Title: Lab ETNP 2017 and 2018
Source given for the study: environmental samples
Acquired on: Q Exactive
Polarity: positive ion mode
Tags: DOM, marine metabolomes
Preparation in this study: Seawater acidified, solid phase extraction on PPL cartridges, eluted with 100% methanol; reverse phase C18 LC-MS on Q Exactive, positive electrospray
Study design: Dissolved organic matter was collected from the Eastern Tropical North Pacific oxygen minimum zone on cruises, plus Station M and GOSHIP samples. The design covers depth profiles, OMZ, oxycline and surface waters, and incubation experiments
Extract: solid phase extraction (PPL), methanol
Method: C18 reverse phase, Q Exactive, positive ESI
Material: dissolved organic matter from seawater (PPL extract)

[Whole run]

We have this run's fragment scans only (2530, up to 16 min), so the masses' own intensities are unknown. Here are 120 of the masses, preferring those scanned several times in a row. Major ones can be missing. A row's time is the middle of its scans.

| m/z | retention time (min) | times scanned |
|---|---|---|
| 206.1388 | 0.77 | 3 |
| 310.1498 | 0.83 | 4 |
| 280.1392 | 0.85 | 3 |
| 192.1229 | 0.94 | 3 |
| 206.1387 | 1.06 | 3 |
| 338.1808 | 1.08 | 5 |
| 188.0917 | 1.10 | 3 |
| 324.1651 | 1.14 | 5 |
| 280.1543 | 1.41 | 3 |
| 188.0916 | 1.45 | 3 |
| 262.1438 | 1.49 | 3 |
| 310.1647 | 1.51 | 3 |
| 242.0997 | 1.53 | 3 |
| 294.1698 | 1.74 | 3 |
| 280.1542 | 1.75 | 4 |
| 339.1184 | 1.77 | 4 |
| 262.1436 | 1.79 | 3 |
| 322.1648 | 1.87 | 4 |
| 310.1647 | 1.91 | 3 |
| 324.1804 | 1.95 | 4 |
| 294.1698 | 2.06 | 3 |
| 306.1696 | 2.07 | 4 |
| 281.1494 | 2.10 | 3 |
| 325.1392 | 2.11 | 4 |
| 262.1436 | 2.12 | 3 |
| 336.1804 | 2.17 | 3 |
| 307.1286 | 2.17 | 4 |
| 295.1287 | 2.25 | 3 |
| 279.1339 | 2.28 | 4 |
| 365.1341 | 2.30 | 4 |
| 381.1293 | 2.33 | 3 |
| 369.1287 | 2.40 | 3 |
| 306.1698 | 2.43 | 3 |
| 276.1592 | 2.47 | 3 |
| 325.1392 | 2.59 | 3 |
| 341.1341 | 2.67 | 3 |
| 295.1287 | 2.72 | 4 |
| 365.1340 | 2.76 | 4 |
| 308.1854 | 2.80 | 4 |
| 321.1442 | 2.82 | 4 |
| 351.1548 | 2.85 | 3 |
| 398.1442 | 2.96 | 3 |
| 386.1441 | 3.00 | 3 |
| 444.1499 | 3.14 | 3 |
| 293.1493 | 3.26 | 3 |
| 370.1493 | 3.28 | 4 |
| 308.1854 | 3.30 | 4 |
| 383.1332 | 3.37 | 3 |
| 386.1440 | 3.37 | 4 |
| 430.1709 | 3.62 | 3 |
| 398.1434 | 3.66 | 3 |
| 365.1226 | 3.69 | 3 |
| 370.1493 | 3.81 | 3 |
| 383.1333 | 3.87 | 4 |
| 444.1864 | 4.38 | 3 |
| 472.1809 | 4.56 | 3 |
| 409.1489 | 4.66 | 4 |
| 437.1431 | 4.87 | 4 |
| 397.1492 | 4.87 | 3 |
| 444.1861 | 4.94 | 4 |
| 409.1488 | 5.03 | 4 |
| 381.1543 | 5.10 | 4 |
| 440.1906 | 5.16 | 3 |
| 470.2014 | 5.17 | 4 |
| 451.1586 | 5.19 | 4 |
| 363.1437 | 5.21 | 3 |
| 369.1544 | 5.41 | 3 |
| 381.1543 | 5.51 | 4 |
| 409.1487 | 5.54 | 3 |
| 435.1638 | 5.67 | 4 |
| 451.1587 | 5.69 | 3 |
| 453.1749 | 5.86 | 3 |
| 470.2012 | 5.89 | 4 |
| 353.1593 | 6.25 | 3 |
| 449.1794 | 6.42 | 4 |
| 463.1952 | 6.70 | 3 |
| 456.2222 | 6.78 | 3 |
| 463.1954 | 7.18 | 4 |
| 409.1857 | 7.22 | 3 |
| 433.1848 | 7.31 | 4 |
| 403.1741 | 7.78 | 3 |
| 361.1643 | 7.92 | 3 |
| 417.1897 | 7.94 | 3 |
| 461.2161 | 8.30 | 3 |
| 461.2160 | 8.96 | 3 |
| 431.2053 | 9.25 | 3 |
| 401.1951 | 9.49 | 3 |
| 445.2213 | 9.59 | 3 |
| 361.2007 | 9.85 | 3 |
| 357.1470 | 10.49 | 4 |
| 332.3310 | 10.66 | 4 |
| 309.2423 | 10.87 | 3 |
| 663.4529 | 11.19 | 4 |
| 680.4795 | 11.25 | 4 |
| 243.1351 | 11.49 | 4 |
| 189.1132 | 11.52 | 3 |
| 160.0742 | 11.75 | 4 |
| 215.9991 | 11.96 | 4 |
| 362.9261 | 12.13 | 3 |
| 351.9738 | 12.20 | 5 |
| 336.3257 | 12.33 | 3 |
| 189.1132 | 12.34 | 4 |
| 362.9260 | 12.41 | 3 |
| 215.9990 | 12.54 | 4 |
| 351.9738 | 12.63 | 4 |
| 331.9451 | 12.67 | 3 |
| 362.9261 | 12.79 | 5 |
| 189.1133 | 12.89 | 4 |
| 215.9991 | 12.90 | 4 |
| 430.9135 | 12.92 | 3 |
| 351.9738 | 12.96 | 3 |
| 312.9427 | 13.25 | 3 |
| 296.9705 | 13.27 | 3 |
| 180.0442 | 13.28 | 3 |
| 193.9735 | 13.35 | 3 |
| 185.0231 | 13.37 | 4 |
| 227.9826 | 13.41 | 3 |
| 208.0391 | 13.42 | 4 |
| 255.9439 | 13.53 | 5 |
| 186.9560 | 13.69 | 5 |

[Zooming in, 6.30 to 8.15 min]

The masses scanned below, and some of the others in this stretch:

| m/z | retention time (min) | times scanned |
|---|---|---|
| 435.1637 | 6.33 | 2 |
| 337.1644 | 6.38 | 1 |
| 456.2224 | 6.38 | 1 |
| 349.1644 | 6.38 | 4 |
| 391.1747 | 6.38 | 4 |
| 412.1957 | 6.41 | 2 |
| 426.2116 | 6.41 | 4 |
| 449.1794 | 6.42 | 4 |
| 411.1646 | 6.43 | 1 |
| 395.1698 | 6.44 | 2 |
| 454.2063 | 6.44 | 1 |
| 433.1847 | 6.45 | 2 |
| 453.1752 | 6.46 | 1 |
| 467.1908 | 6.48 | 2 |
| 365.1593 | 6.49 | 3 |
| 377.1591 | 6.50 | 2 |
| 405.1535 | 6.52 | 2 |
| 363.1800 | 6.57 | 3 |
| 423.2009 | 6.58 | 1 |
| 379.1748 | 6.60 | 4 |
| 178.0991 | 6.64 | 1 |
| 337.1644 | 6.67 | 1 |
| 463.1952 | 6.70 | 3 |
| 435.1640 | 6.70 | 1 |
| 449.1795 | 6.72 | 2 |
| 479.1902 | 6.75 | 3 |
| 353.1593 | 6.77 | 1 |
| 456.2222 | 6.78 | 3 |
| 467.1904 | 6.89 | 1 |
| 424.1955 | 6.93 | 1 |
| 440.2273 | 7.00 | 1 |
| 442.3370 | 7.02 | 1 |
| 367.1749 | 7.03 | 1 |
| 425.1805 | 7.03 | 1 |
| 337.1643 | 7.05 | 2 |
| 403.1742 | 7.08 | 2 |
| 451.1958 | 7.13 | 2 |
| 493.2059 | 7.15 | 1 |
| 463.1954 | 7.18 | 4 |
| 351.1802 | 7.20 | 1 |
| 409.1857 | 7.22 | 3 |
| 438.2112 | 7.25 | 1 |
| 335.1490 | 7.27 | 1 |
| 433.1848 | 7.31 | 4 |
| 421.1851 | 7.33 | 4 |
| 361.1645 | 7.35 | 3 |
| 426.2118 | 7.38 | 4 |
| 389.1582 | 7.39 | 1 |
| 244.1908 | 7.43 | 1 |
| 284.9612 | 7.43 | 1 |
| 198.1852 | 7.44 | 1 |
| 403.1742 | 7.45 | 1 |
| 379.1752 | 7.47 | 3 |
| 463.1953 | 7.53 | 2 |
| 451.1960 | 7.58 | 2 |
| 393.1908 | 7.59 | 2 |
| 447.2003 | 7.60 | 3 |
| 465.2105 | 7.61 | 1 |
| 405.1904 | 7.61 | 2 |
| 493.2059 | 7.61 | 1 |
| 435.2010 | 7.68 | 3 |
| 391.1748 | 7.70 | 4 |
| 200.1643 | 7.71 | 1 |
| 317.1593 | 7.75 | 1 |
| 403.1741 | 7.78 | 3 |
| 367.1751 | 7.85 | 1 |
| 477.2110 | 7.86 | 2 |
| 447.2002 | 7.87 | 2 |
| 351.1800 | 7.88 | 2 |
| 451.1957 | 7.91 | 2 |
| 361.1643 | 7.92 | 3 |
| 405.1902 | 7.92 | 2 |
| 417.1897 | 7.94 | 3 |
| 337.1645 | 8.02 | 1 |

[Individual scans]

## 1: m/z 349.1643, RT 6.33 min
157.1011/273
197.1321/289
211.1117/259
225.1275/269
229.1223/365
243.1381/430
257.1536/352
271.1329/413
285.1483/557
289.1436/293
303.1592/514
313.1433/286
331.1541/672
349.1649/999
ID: Composition C19H25O6+; not identified further.
Assigned peaks: 349.1649 C19H25O6+ (precursor) | 331.1541 C19H23O5+ (loss of H2O) | 313.1433 C19H21O4+ (loss of 2 H2O) | 303.1592 C18H23O4+ (loss of CH2O2) | 289.1436 C17H21O4+ (loss of C2H4O2) | 285.1483 C18H21O3+ (loss of CH2O2 + H2O) | 271.1329 C17H19O3+ (loss of C2H6O3) | 257.1536 C17H21O2+ (loss of C2H4O4) | 243.1381 C16H19O2+ (loss of C3H6O4) | 229.1223 C15H17O2+ (loss of C4H8O4) | 225.1275 C16H17O+ (loss of C3H8O5) | 211.1117 C15H15O+ (loss of C4H10O5) | 197.1321 C15H17+ (loss of C4H8O6) | 157.1011 C12H13+ (loss of C7H12O6)

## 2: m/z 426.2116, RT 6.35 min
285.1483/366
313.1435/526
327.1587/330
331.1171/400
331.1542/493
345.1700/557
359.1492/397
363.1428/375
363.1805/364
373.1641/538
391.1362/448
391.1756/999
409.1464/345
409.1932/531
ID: Likely formula C21H28O8 ([M+NH4]+, ion C21H32NO8+).
Assigned peaks: 391.1756 C21H27O7+ (loss of H2O + NH3) | 373.1641 C21H25O6+ (loss of 2 H2O + NH3) | 363.1805 C20H27O6+ (loss of CH5NO2) | 363.1428 C19H23O7+ | 359.1492 C20H23O6+ | 345.1700 C20H25O5+ | 331.1542 C19H23O5+ | 331.1171 C18H19O6+ | 327.1587 C20H23O4+ | 313.1435 C19H21O4+ | 285.1483 C18H21O3+

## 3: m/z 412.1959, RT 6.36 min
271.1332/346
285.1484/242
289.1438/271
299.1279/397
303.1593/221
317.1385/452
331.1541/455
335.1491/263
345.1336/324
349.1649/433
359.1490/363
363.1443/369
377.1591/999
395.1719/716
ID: Likely formula C20H26O8 ([M+NH4]+, ion C20H30NO8+).
Assigned peaks: 377.1591 C20H25O7+ (loss of H2O + NH3) | 363.1443 C19H23O7+ | 359.1490 C20H23O6+ (loss of 2 H2O + NH3) | 349.1649 C19H25O6+ (loss of CH5NO2) | 345.1336 C19H21O6+ | 335.1491 C18H23O6+ (loss of C2H7NO2) | 331.1541 C19H23O5+ | 317.1385 C18H21O5+ | 303.1593 C18H23O4+ (loss of C2H7NO4) | 299.1279 C18H19O4+ | 289.1438 C17H21O4+ (loss of C3H9NO4) | 285.1484 C18H21O3+ | 271.1332 C17H19O3+

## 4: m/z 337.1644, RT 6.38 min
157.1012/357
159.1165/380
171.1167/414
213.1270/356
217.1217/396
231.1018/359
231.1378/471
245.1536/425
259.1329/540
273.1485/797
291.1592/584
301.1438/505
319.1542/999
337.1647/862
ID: Likely formula C18H24O6 ([M+H]+, ion C18H25O6+).
Assigned peaks: 337.1647 C18H25O6+ (precursor) | 319.1542 C18H23O5+ (loss of H2O) | 301.1438 C18H21O4+ (loss of 2 H2O) | 291.1592 C17H23O4+ (loss of CH2O2) | 273.1485 C17H21O3+ (loss of CH2O2 + H2O) | 259.1329 C16H19O3+ (loss of C2H6O3) | 245.1536 C16H21O2+ (loss of C2H4O4) | 231.1378 C15H19O2+ (loss of C3H6O4) | 231.1018 C14H15O3+ (loss of C4H10O3) | 217.1217 C14H17O2+ (loss of C4H8O4) | 213.1270 C15H17O+ (loss of C3H8O5) | 171.1167 C13H15+ (loss of C5H10O6) | 159.1165 C12H15+ (loss of C6H10O6) | 157.1012 C12H13+ (loss of C6H12O6)

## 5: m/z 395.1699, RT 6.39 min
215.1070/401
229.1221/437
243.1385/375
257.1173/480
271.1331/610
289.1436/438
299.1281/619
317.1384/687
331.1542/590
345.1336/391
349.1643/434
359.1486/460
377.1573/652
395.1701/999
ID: Likely formula C20H26O8 ([M+H]+, ion C20H27O8+).
Assigned peaks: 395.1701 C20H27O8+ (precursor) | 359.1486 C20H23O6+ (loss of 2 H2O) | 349.1643 C19H25O6+ (loss of CH2O2) | 345.1336 C19H21O6+ | 331.1542 C19H23O5+ (loss of CH2O2 + H2O) | 317.1384 C18H21O5+ (loss of C2H6O3) | 299.1281 C18H19O4+ | 289.1436 C17H21O4+ (loss of C3H6O4) | 271.1331 C17H19O3+ (loss of C3H8O5) | 257.1173 C16H17O3+ (loss of C4H10O5) | 243.1385 C16H19O2+ (loss of C4H8O6) | 229.1221 C15H17O2+ (loss of C5H10O6) | 215.1070 C14H15O2+ (loss of C6H12O6)

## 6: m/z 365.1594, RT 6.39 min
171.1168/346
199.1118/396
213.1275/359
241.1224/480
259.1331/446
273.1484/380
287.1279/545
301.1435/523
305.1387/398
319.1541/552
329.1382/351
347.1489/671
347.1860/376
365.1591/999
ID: Composition C19H25O7+; not identified further.
Assigned peaks: 365.1591 C19H25O7+ (precursor) | 347.1489 C19H23O6+ (loss of H2O) | 329.1382 C19H21O5+ (loss of 2 H2O) | 319.1541 C18H23O5+ (loss of CH2O2) | 305.1387 C17H21O5+ (loss of C2H4O2) | 301.1435 C18H21O4+ (loss of CH2O2 + H2O) | 287.1279 C17H19O4+ (loss of C2H6O3) | 273.1484 C17H21O3+ (loss of C2H4O4) | 259.1331 C16H19O3+ (loss of C3H6O4) | 241.1224 C16H17O2+ (loss of C3H8O5) | 213.1275 C15H17O+ (loss of C4H8O6) | 199.1118 C14H15O+ (loss of C5H10O6) | 171.1168 C13H15+ (loss of C6H10O7)

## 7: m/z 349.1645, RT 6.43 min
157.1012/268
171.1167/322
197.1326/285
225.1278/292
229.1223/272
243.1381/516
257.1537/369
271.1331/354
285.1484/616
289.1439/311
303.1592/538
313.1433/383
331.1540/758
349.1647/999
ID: Composition C19H25O6+; not identified further.
Assigned peaks: 349.1647 C19H25O6+ (precursor) | 331.1540 C19H23O5+ (loss of H2O) | 313.1433 C19H21O4+ (loss of 2 H2O) | 303.1592 C18H23O4+ (loss of CH2O2) | 289.1439 C17H21O4+ (loss of C2H4O2) | 285.1484 C18H21O3+ (loss of CH2O2 + H2O) | 271.1331 C17H19O3+ (loss of C2H6O3) | 257.1537 C17H21O2+ (loss of C2H4O4) | 243.1381 C16H19O2+ (loss of C3H6O4) | 229.1223 C15H17O2+ (loss of C4H8O4) | 225.1278 C16H17O+ (loss of C3H8O5) | 197.1326 C15H17+ (loss of C4H8O6) | 171.1167 C13H15+ (loss of C6H10O6) | 157.1012 C12H13+ (loss of C7H12O6)

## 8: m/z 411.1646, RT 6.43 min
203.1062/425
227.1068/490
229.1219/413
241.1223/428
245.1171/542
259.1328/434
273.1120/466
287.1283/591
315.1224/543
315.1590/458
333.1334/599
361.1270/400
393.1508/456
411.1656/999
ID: Likely formula C20H26O9 ([M+H]+, ion C20H27O9+).
Assigned peaks: 411.1656 C20H27O9+ (precursor) | 361.1270 C19H21O7+ | 333.1334 C18H21O6+ (loss of C2H6O3) | 315.1590 C19H23O4+ (loss of CH4O5) | 315.1224 C18H19O5+ | 287.1283 C17H19O4+ (loss of C3H8O5) | 273.1120 C16H17O4+ (loss of C4H10O5) | 259.1328 C16H19O3+ (loss of C4H8O6) | 245.1171 C15H17O3+ (loss of C5H10O6) | 241.1223 C16H17O2+ (loss of C4H10O7) | 229.1219 C15H17O2+ (loss of C5H10O7) | 227.1068 C15H15O2+ (loss of C5H12O7) | 203.1062 C13H15O2+

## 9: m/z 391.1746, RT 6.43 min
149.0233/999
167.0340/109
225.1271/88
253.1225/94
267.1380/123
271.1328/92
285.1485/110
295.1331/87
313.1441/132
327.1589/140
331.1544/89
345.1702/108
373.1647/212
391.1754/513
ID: Composition C21H27O7+; not identified further.
Assigned peaks: 391.1754 C21H27O7+ (precursor) | 373.1647 C21H25O6+ (loss of H2O) | 345.1702 C20H25O5+ (loss of CH2O2) | 331.1544 C19H23O5+ (loss of C2H4O2) | 327.1589 C20H23O4+ (loss of CH2O2 + H2O) | 313.1441 C19H21O4+ (loss of C2H6O3) | 295.1331 C19H19O3+ | 285.1485 C18H21O3+ (loss of C3H6O4) | 271.1328 C17H19O3+ (loss of C4H8O4) | 267.1380 C18H19O2+ (loss of C3H8O5) | 253.1225 C17H17O2+ (loss of C4H10O5) | 225.1271 C16H17O+ (loss of C5H10O6) | 167.0340 C8H7O4+ | 149.0233 C8H5O3+

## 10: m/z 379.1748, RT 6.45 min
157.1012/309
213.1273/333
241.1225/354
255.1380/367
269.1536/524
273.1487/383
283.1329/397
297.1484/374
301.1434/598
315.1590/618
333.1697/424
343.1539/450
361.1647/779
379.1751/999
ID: Composition C20H27O7+; not identified further.
Assigned peaks: 379.1751 C20H27O7+ (precursor) | 361.1647 C20H25O6+ (loss of H2O) | 343.1539 C20H23O5+ (loss of 2 H2O) | 333.1697 C19H25O5+ (loss of CH2O2) | 315.1590 C19H23O4+ (loss of CH2O2 + H2O) | 301.1434 C18H21O4+ (loss of C2H6O3) | 297.1484 C19H21O3+ | 283.1329 C18H19O3+ | 273.1487 C17H21O3+ (loss of C3H6O4) | 269.1536 C18H21O2+ (loss of C2H6O5) | 255.1380 C17H19O2+ (loss of C3H8O5) | 241.1225 C16H17O2+ (loss of C4H10O5) | 213.1273 C15H17O+ (loss of C5H10O6) | 157.1012 C12H13+

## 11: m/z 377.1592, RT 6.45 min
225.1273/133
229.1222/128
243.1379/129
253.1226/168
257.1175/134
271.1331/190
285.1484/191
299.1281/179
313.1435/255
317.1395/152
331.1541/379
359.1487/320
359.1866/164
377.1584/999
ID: Composition C20H25O7+; not identified further.
Assigned peaks: 377.1584 C20H25O7+ (precursor) | 359.1487 C20H23O6+ (loss of H2O) | 331.1541 C19H23O5+ (loss of CH2O2) | 317.1395 C18H21O5+ (loss of C2H4O2) | 313.1435 C19H21O4+ (loss of CH2O2 + H2O) | 299.1281 C18H19O4+ (loss of C2H6O3) | 285.1484 C18H21O3+ (loss of C2H4O4) | 271.1331 C17H19O3+ (loss of C3H6O4) | 257.1175 C16H17O3+ (loss of C4H8O4) | 253.1226 C17H17O2+ (loss of C3H8O5) | 243.1379 C16H19O2+ (loss of C4H6O5) | 229.1222 C15H17O2+ (loss of C5H8O5) | 225.1273 C16H17O+ (loss of C4H8O6)

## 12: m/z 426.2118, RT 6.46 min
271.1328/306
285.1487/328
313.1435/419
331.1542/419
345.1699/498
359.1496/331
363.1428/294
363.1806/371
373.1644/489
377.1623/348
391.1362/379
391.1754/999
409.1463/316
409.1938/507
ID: Likely formula C21H28O8 ([M+NH4]+, ion C21H32NO8+).
Assigned peaks: 391.1754 C21H27O7+ (loss of H2O + NH3) | 373.1644 C21H25O6+ (loss of 2 H2O + NH3) | 363.1806 C20H27O6+ (loss of CH5NO2) | 363.1428 C19H23O7+ | 359.1496 C20H23O6+ | 345.1699 C20H25O5+ | 331.1542 C19H23O5+ | 313.1435 C19H21O4+ | 285.1487 C18H21O3+

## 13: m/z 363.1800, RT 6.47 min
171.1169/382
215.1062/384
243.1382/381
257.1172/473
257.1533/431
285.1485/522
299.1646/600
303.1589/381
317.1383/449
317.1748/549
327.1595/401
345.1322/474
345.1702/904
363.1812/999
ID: Composition C20H27O6+; not identified further.
Assigned peaks: 363.1812 C20H27O6+ (precursor) | 345.1702 C20H25O5+ (loss of H2O) | 327.1595 C20H23O4+ (loss of 2 H2O) | 317.1748 C19H25O4+ (loss of CH2O2) | 317.1383 C18H21O5+ (loss of C2H6O) | 303.1589 C18H23O4+ (loss of C2H4O2) | 299.1646 C19H23O3+ (loss of CH2O2 + H2O) | 285.1485 C18H21O3+ (loss of C2H6O3) | 257.1533 C17H21O2+ (loss of C3H6O4) | 257.1172 C16H17O3+ (loss of C4H10O3) | 243.1382 C16H19O2+ (loss of C4H8O4) | 215.1062 C14H15O2+ (loss of C6H12O4) | 171.1169 C13H15+ (loss of C7H12O6)

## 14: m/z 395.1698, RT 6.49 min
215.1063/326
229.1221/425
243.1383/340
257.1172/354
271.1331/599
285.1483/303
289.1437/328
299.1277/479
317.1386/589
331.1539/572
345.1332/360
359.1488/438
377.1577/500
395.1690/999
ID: Composition C20H27O8+; not identified further.
Assigned peaks: 395.1690 C20H27O8+ (precursor) | 359.1488 C20H23O6+ (loss of 2 H2O) | 345.1332 C19H21O6+ | 331.1539 C19H23O5+ (loss of CH2O2 + H2O) | 317.1386 C18H21O5+ (loss of C2H6O3) | 299.1277 C18H19O4+ | 289.1437 C17H21O4+ (loss of C3H6O4) | 285.1483 C18H21O3+ (loss of C2H6O5) | 271.1331 C17H19O3+ (loss of C3H8O5) | 257.1172 C16H17O3+ (loss of C4H10O5) | 243.1383 C16H19O2+ (loss of C4H8O6) | 229.1221 C15H17O2+ (loss of C5H10O6) | 215.1063 C14H15O2+ (loss of C6H12O6)

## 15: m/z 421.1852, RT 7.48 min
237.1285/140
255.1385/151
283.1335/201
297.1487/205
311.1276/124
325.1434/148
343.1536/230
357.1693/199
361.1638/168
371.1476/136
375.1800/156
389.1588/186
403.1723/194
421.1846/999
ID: Likely formula C22H28O8 ([M+H]+, ion C22H29O8+).
Assigned peaks: 421.1846 C22H29O8+ (precursor) | 389.1588 C21H25O7+ (loss of CH4O) | 375.1800 C21H27O6+ (loss of CH2O2) | 371.1476 C21H23O6+ | 361.1638 C20H25O6+ (loss of C2H4O2) | 357.1693 C21H25O5+ (loss of CH2O2 + H2O) | 343.1536 C20H23O5+ (loss of C2H6O3) | 325.1434 C20H21O4+ | 311.1276 C19H19O4+ | 297.1487 C19H21O3+ (loss of C3H8O5) | 283.1335 C18H19O3+ (loss of C4H10O5) | 255.1385 C17H19O2+ (loss of C5H10O6)

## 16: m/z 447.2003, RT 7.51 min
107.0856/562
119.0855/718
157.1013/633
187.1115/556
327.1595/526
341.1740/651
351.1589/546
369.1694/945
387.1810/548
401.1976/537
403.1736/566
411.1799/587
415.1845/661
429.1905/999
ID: Likely formula C24H30O8 ([M+H]+, ion C24H31O8+).
Assigned peaks: 429.1905 C24H29O7+ (loss of H2O) | 411.1799 C24H27O6+ (loss of 2 H2O) | 403.1736 C22H27O7+ (loss of C2H4O) | 387.1810 C22H27O6+ (loss of C2H4O2) | 369.1694 C22H25O5+ (loss of C2H6O3) | 351.1589 C22H23O4+ | 341.1740 C21H25O4+ (loss of C3H6O4) | 327.1595 C20H23O4+ (loss of C4H8O4) | 187.1115 C13H15O+ | 157.1013 C12H13+ | 119.0855 C9H11+ | 107.0856 C8H11+

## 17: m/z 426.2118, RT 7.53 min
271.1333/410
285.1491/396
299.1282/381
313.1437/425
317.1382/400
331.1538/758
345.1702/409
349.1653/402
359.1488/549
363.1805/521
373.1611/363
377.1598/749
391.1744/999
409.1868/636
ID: Likely formula C21H28O8 ([M+NH4]+, ion C21H32NO8+).
Assigned peaks: 409.1868 C21H29O8+ (loss of NH3) | 391.1744 C21H27O7+ (loss of H2O + NH3) | 377.1598 C20H25O7+ | 363.1805 C20H27O6+ (loss of CH5NO2) | 359.1488 C20H23O6+ | 349.1653 C19H25O6+ (loss of C2H7NO2) | 345.1702 C20H25O5+ | 331.1538 C19H23O5+ | 317.1382 C18H21O5+ | 313.1437 C19H21O4+ | 299.1282 C18H19O4+ | 285.1491 C18H21O3+

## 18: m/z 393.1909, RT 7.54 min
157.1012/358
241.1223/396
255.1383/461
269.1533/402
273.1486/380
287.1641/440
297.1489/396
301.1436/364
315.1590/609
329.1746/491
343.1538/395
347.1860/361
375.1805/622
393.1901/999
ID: Likely formula C21H28O7 ([M+H]+, ion C21H29O7+).
Assigned peaks: 393.1901 C21H29O7+ (precursor) | 375.1805 C21H27O6+ (loss of H2O) | 347.1860 C20H27O5+ (loss of CH2O2) | 343.1538 C20H23O5+ | 329.1746 C20H25O4+ (loss of CH2O2 + H2O) | 315.1590 C19H23O4+ (loss of C2H6O3) | 301.1436 C18H21O4+ (loss of C3H8O3) | 297.1489 C19H21O3+ | 287.1641 C18H23O3+ (loss of C3H6O4) | 273.1486 C17H21O3+ (loss of C4H8O4) | 269.1533 C18H21O2+ (loss of C3H8O5) | 255.1383 C17H19O2+ (loss of C4H10O5) | 241.1223 C16H17O2+ (loss of C5H12O5) | 157.1012 C12H13+

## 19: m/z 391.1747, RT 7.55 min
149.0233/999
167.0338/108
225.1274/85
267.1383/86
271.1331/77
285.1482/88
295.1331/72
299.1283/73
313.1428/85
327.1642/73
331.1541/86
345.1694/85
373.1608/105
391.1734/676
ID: Composition C21H27O7+; not identified further.
Assigned peaks: 391.1734 C21H27O7+ (precursor) | 345.1694 C20H25O5+ (loss of CH2O2) | 331.1541 C19H23O5+ (loss of C2H4O2) | 313.1428 C19H21O4+ (loss of C2H6O3) | 299.1283 C18H19O4+ (loss of C3H8O3) | 295.1331 C19H19O3+ | 285.1482 C18H21O3+ (loss of C3H6O4) | 271.1331 C17H19O3+ (loss of C4H8O4) | 267.1383 C18H19O2+ (loss of C3H8O5) | 225.1274 C16H17O+ (loss of C5H10O6) | 167.0338 C8H7O4+ | 149.0233 C8H5O3+

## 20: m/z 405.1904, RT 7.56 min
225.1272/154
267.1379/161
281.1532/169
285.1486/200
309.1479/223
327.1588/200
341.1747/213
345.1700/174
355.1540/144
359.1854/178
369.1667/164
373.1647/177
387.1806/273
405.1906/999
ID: Composition C22H29O7+; not identified further.
Assigned peaks: 405.1906 C22H29O7+ (precursor) | 387.1806 C22H27O6+ (loss of H2O) | 373.1647 C21H25O6+ (loss of CH4O) | 359.1854 C21H27O5+ (loss of CH2O2) | 355.1540 C21H23O5+ | 345.1700 C20H25O5+ (loss of C2H4O2) | 341.1747 C21H25O4+ (loss of CH2O2 + H2O) | 327.1588 C20H23O4+ (loss of C2H6O3) | 309.1479 C20H21O3+ | 285.1486 C18H21O3+ (loss of C4H8O4) | 281.1532 C19H21O2+ (loss of C3H8O5) | 267.1379 C18H19O2+ (loss of C4H10O5) | 225.1272 C16H17O+ (loss of C6H12O6)

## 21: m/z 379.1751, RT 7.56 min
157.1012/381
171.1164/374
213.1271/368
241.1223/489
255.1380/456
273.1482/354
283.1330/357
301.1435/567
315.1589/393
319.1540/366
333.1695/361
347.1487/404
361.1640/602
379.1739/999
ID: Likely formula C20H26O7 ([M+H]+, ion C20H27O7+).
Assigned peaks: 379.1739 C20H27O7+ (precursor) | 361.1640 C20H25O6+ (loss of H2O) | 347.1487 C19H23O6+ (loss of CH4O) | 333.1695 C19H25O5+ (loss of CH2O2) | 319.1540 C18H23O5+ (loss of C2H4O2) | 315.1589 C19H23O4+ (loss of CH2O2 + H2O) | 301.1435 C18H21O4+ (loss of C2H6O3) | 283.1330 C18H19O3+ | 273.1482 C17H21O3+ (loss of C3H6O4) | 255.1380 C17H19O2+ (loss of C3H8O5) | 241.1223 C16H17O2+ (loss of C4H10O5) | 213.1271 C15H17O+ (loss of C5H10O6) | 171.1164 C13H15+ | 157.1012 C12H13+

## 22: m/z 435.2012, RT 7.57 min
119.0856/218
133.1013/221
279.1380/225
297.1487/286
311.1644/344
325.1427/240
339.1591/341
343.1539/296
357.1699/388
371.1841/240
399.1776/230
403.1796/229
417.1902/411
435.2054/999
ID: Likely formula C23H30O8 ([M+H]+, ion C23H31O8+). Likely class: Prenol lipids.
Assigned peaks: 435.2054 C23H31O8+ (precursor) | 417.1902 C23H29O7+ (loss of H2O) | 371.1841 C22H27O5+ (loss of CH2O2 + H2O) | 357.1699 C21H25O5+ (loss of C2H6O3) | 343.1539 C20H23O5+ (loss of C3H8O3) | 339.1591 C21H23O4+ | 325.1427 C20H21O4+ | 311.1644 C20H23O3+ (loss of C3H8O5) | 297.1487 C19H21O3+ (loss of C4H10O5) | 133.1013 C10H13+ | 119.0856 C9H11+

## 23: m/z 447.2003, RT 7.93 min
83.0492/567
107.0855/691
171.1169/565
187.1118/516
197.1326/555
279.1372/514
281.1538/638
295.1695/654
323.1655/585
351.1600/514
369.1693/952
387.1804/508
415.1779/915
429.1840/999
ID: Ion formula probably C24H31O8+.
Structure candidates for C24H30O8 [M+H]+, most likely first: COC(=O)C1C(O)C2=CC(=O)CCC2(C)C23OC2CC2(C)C(CCC24CC(O)C(=O)O4)C13 10% | other 90%
Assigned peaks: 387.1804 C22H27O6+ (loss of C2H4O2) | 369.1693 C22H25O5+ (loss of C2H6O3) | 351.1600 C22H23O4+ | 295.1695 C20H23O2+ (loss of C4H8O6) | 281.1538 C19H21O2+ (loss of C5H10O6) | 279.1372 C19H19O2+ (loss of C5H12O6) | 197.1326 C15H17+ | 187.1118 C13H15O+ | 171.1169 C13H15+ | 107.0855 C8H11+ | 83.0492 C5H7O+

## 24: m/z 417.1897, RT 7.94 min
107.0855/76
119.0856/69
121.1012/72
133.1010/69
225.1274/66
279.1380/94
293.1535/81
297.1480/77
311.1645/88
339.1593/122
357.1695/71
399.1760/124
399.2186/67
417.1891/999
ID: Ion formula probably C23H29O7+.
Assigned peaks: 417.1891 C23H29O7+ (precursor) | 357.1695 C21H25O5+ (loss of C2H4O2) | 339.1593 C21H23O4+ (loss of C2H6O3) | 311.1645 C20H23O3+ (loss of C3H6O4) | 297.1480 C19H21O3+ (loss of C4H8O4) | 293.1535 C20H21O2+ (loss of C3H8O5) | 279.1380 C19H19O2+ (loss of C4H10O5) | 225.1274 C16H17O+ (loss of C7H12O6) | 133.1010 C10H13+ | 121.1012 C9H13+ | 119.0856 C9H11+ | 107.0855 C8H11+

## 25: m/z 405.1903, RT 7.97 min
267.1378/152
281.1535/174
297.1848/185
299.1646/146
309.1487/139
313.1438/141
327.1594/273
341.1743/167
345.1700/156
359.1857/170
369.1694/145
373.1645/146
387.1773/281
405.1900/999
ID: Likely formula C22H28O7 ([M+H]+, ion C22H29O7+).
Assigned peaks: 405.1900 C22H29O7+ (precursor) | 373.1645 C21H25O6+ (loss of CH4O) | 369.1694 C22H25O5+ (loss of 2 H2O) | 359.1857 C21H27O5+ (loss of CH2O2) | 345.1700 C20H25O5+ (loss of C2H4O2) | 341.1743 C21H25O4+ (loss of CH2O2 + H2O) | 327.1594 C20H23O4+ (loss of C2H6O3) | 313.1438 C19H21O4+ (loss of C3H8O3) | 309.1487 C20H21O3+ | 299.1646 C19H23O3+ (loss of C3H6O4) | 297.1848 C20H25O2+ (loss of C2H4O5) | 281.1535 C19H21O2+ (loss of C3H8O5) | 267.1378 C18H19O2+ (loss of C4H10O5)

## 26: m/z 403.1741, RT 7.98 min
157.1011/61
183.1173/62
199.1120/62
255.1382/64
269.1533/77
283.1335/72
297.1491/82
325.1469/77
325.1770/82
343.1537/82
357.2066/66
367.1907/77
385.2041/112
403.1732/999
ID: Ion formula probably C22H27O7+.
Assigned peaks: 403.1732 C22H27O7+ (precursor) | 343.1537 C20H23O5+ (loss of C2H4O2) | 297.1491 C19H21O3+ (loss of C3H6O4) | 283.1335 C18H19O3+ (loss of C4H8O4) | 269.1533 C18H21O2+ (loss of C4H6O5) | 255.1382 C17H19O2+ (loss of C5H8O5) | 199.1120 C14H15O+ | 183.1173 C14H15+ | 157.1011 C12H13+

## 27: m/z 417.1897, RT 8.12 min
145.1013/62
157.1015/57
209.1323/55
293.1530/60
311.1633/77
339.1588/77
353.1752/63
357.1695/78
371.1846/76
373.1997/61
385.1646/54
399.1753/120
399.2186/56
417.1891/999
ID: Ion formula probably C23H29O7+.
Assigned peaks: 417.1891 C23H29O7+ (precursor) | 385.1646 C22H25O6+ (loss of CH4O) | 373.1997 C22H29O5+ (loss of CO2) | 371.1846 C22H27O5+ (loss of CH2O2) | 357.1695 C21H25O5+ (loss of C2H4O2) | 353.1752 C22H25O4+ (loss of CH2O2 + H2O) | 339.1588 C21H23O4+ (loss of C2H6O3) | 311.1633 C20H23O3+ (loss of C3H6O4) | 293.1530 C20H21O2+ (loss of C3H8O5) | 209.1323 C16H17+ | 157.1015 C12H13+ | 145.1013 C11H13+

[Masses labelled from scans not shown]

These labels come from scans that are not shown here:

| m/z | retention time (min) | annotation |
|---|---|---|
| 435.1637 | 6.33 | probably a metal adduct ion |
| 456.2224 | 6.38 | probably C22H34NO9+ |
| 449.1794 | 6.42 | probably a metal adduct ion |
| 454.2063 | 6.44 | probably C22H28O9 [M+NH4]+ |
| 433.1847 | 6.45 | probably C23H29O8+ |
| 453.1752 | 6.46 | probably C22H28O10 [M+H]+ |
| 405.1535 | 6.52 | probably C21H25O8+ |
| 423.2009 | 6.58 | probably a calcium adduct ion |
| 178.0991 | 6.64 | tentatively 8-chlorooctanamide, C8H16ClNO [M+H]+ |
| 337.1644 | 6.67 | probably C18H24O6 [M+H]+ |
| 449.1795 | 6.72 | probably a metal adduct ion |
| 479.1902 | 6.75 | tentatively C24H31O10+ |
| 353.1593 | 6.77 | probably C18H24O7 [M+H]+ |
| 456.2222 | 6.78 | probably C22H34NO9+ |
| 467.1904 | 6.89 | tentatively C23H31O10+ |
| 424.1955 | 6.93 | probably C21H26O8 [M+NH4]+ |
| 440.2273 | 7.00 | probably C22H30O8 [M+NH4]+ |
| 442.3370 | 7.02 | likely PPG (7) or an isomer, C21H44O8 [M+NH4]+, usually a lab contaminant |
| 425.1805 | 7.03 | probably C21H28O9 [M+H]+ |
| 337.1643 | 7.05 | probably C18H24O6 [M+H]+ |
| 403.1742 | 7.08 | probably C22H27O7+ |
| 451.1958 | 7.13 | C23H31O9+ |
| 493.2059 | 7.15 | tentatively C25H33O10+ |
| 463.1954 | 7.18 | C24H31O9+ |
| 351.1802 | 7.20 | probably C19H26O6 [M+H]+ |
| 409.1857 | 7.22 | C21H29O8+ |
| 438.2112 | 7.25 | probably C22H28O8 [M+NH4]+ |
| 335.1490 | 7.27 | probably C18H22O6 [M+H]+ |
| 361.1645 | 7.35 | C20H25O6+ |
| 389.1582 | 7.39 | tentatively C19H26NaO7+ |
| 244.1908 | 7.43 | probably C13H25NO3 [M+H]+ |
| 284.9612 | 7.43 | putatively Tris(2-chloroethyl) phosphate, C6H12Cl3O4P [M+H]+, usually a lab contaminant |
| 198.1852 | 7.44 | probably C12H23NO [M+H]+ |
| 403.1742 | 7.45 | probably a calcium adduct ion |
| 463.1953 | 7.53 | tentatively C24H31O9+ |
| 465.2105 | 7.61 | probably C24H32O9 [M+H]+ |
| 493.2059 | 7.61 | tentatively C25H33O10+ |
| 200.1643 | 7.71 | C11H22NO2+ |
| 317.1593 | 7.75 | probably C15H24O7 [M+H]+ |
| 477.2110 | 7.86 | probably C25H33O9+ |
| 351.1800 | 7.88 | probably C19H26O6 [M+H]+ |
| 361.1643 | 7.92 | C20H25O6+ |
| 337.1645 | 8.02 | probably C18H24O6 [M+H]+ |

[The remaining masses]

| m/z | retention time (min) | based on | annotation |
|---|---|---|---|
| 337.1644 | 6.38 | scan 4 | probably C18H24O6 [M+H]+ |
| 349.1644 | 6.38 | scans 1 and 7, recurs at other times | C19H25O6+ (perhaps background, or a peak's tail) |
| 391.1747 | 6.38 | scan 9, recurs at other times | C21H27O7+ (perhaps background, or a peak's tail) |
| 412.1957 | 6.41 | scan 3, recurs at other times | probably C20H26O8 [M+NH4]+ (perhaps background, or a peak's tail) |
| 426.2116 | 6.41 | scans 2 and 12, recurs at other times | probably C21H28O8 [M+NH4]+ (perhaps background, or a peak's tail) |
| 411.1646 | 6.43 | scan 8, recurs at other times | probably C20H26O9 [M+H]+ (perhaps background, or a peak's tail) |
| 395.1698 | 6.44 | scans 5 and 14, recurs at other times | probably C20H26O8 [M+H]+ (perhaps background, or a peak's tail) |
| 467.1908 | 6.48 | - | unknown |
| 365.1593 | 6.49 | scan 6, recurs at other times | C19H25O7+ (perhaps background, or a peak's tail) |
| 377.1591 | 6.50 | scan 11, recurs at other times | C20H25O7+ (perhaps background, or a peak's tail) |
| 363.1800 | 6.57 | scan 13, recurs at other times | C20H27O6+ (perhaps background, or a peak's tail) |
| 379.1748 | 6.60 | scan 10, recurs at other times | C20H27O7+ (perhaps background, or a peak's tail) |
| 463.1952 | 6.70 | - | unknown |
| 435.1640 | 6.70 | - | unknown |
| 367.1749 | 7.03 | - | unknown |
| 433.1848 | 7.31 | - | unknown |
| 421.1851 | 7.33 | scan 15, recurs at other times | probably C22H28O8 [M+H]+ (perhaps background, or a peak's tail) |
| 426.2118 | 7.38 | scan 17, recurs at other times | probably C21H28O8 [M+NH4]+ (perhaps background, or a peak's tail) |
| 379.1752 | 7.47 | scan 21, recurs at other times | probably C20H26O7 [M+H]+ (perhaps background, or a peak's tail) |
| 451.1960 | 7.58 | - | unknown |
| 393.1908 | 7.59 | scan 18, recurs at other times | probably C21H28O7 [M+H]+ (perhaps background, or a peak's tail) |
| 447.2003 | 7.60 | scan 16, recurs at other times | probably C24H30O8 [M+H]+ (perhaps background, or a peak's tail) |
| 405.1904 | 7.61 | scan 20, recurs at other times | C22H29O7+ (perhaps background, or a peak's tail) |
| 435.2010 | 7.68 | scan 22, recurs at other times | probably C23H30O8 [M+H]+ (perhaps background, or a peak's tail) |
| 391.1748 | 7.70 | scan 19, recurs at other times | C21H27O7+ (perhaps background, or a peak's tail) |
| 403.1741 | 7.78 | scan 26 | tentatively C22H27O7+ |
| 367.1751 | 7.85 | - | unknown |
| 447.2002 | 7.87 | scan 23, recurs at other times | tentatively C24H31O8+ (perhaps background, or a peak's tail) |
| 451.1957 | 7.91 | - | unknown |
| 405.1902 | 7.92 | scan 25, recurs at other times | probably C22H28O7 [M+H]+ (perhaps background, or a peak's tail) |
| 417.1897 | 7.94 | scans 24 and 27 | tentatively C23H29O7+ |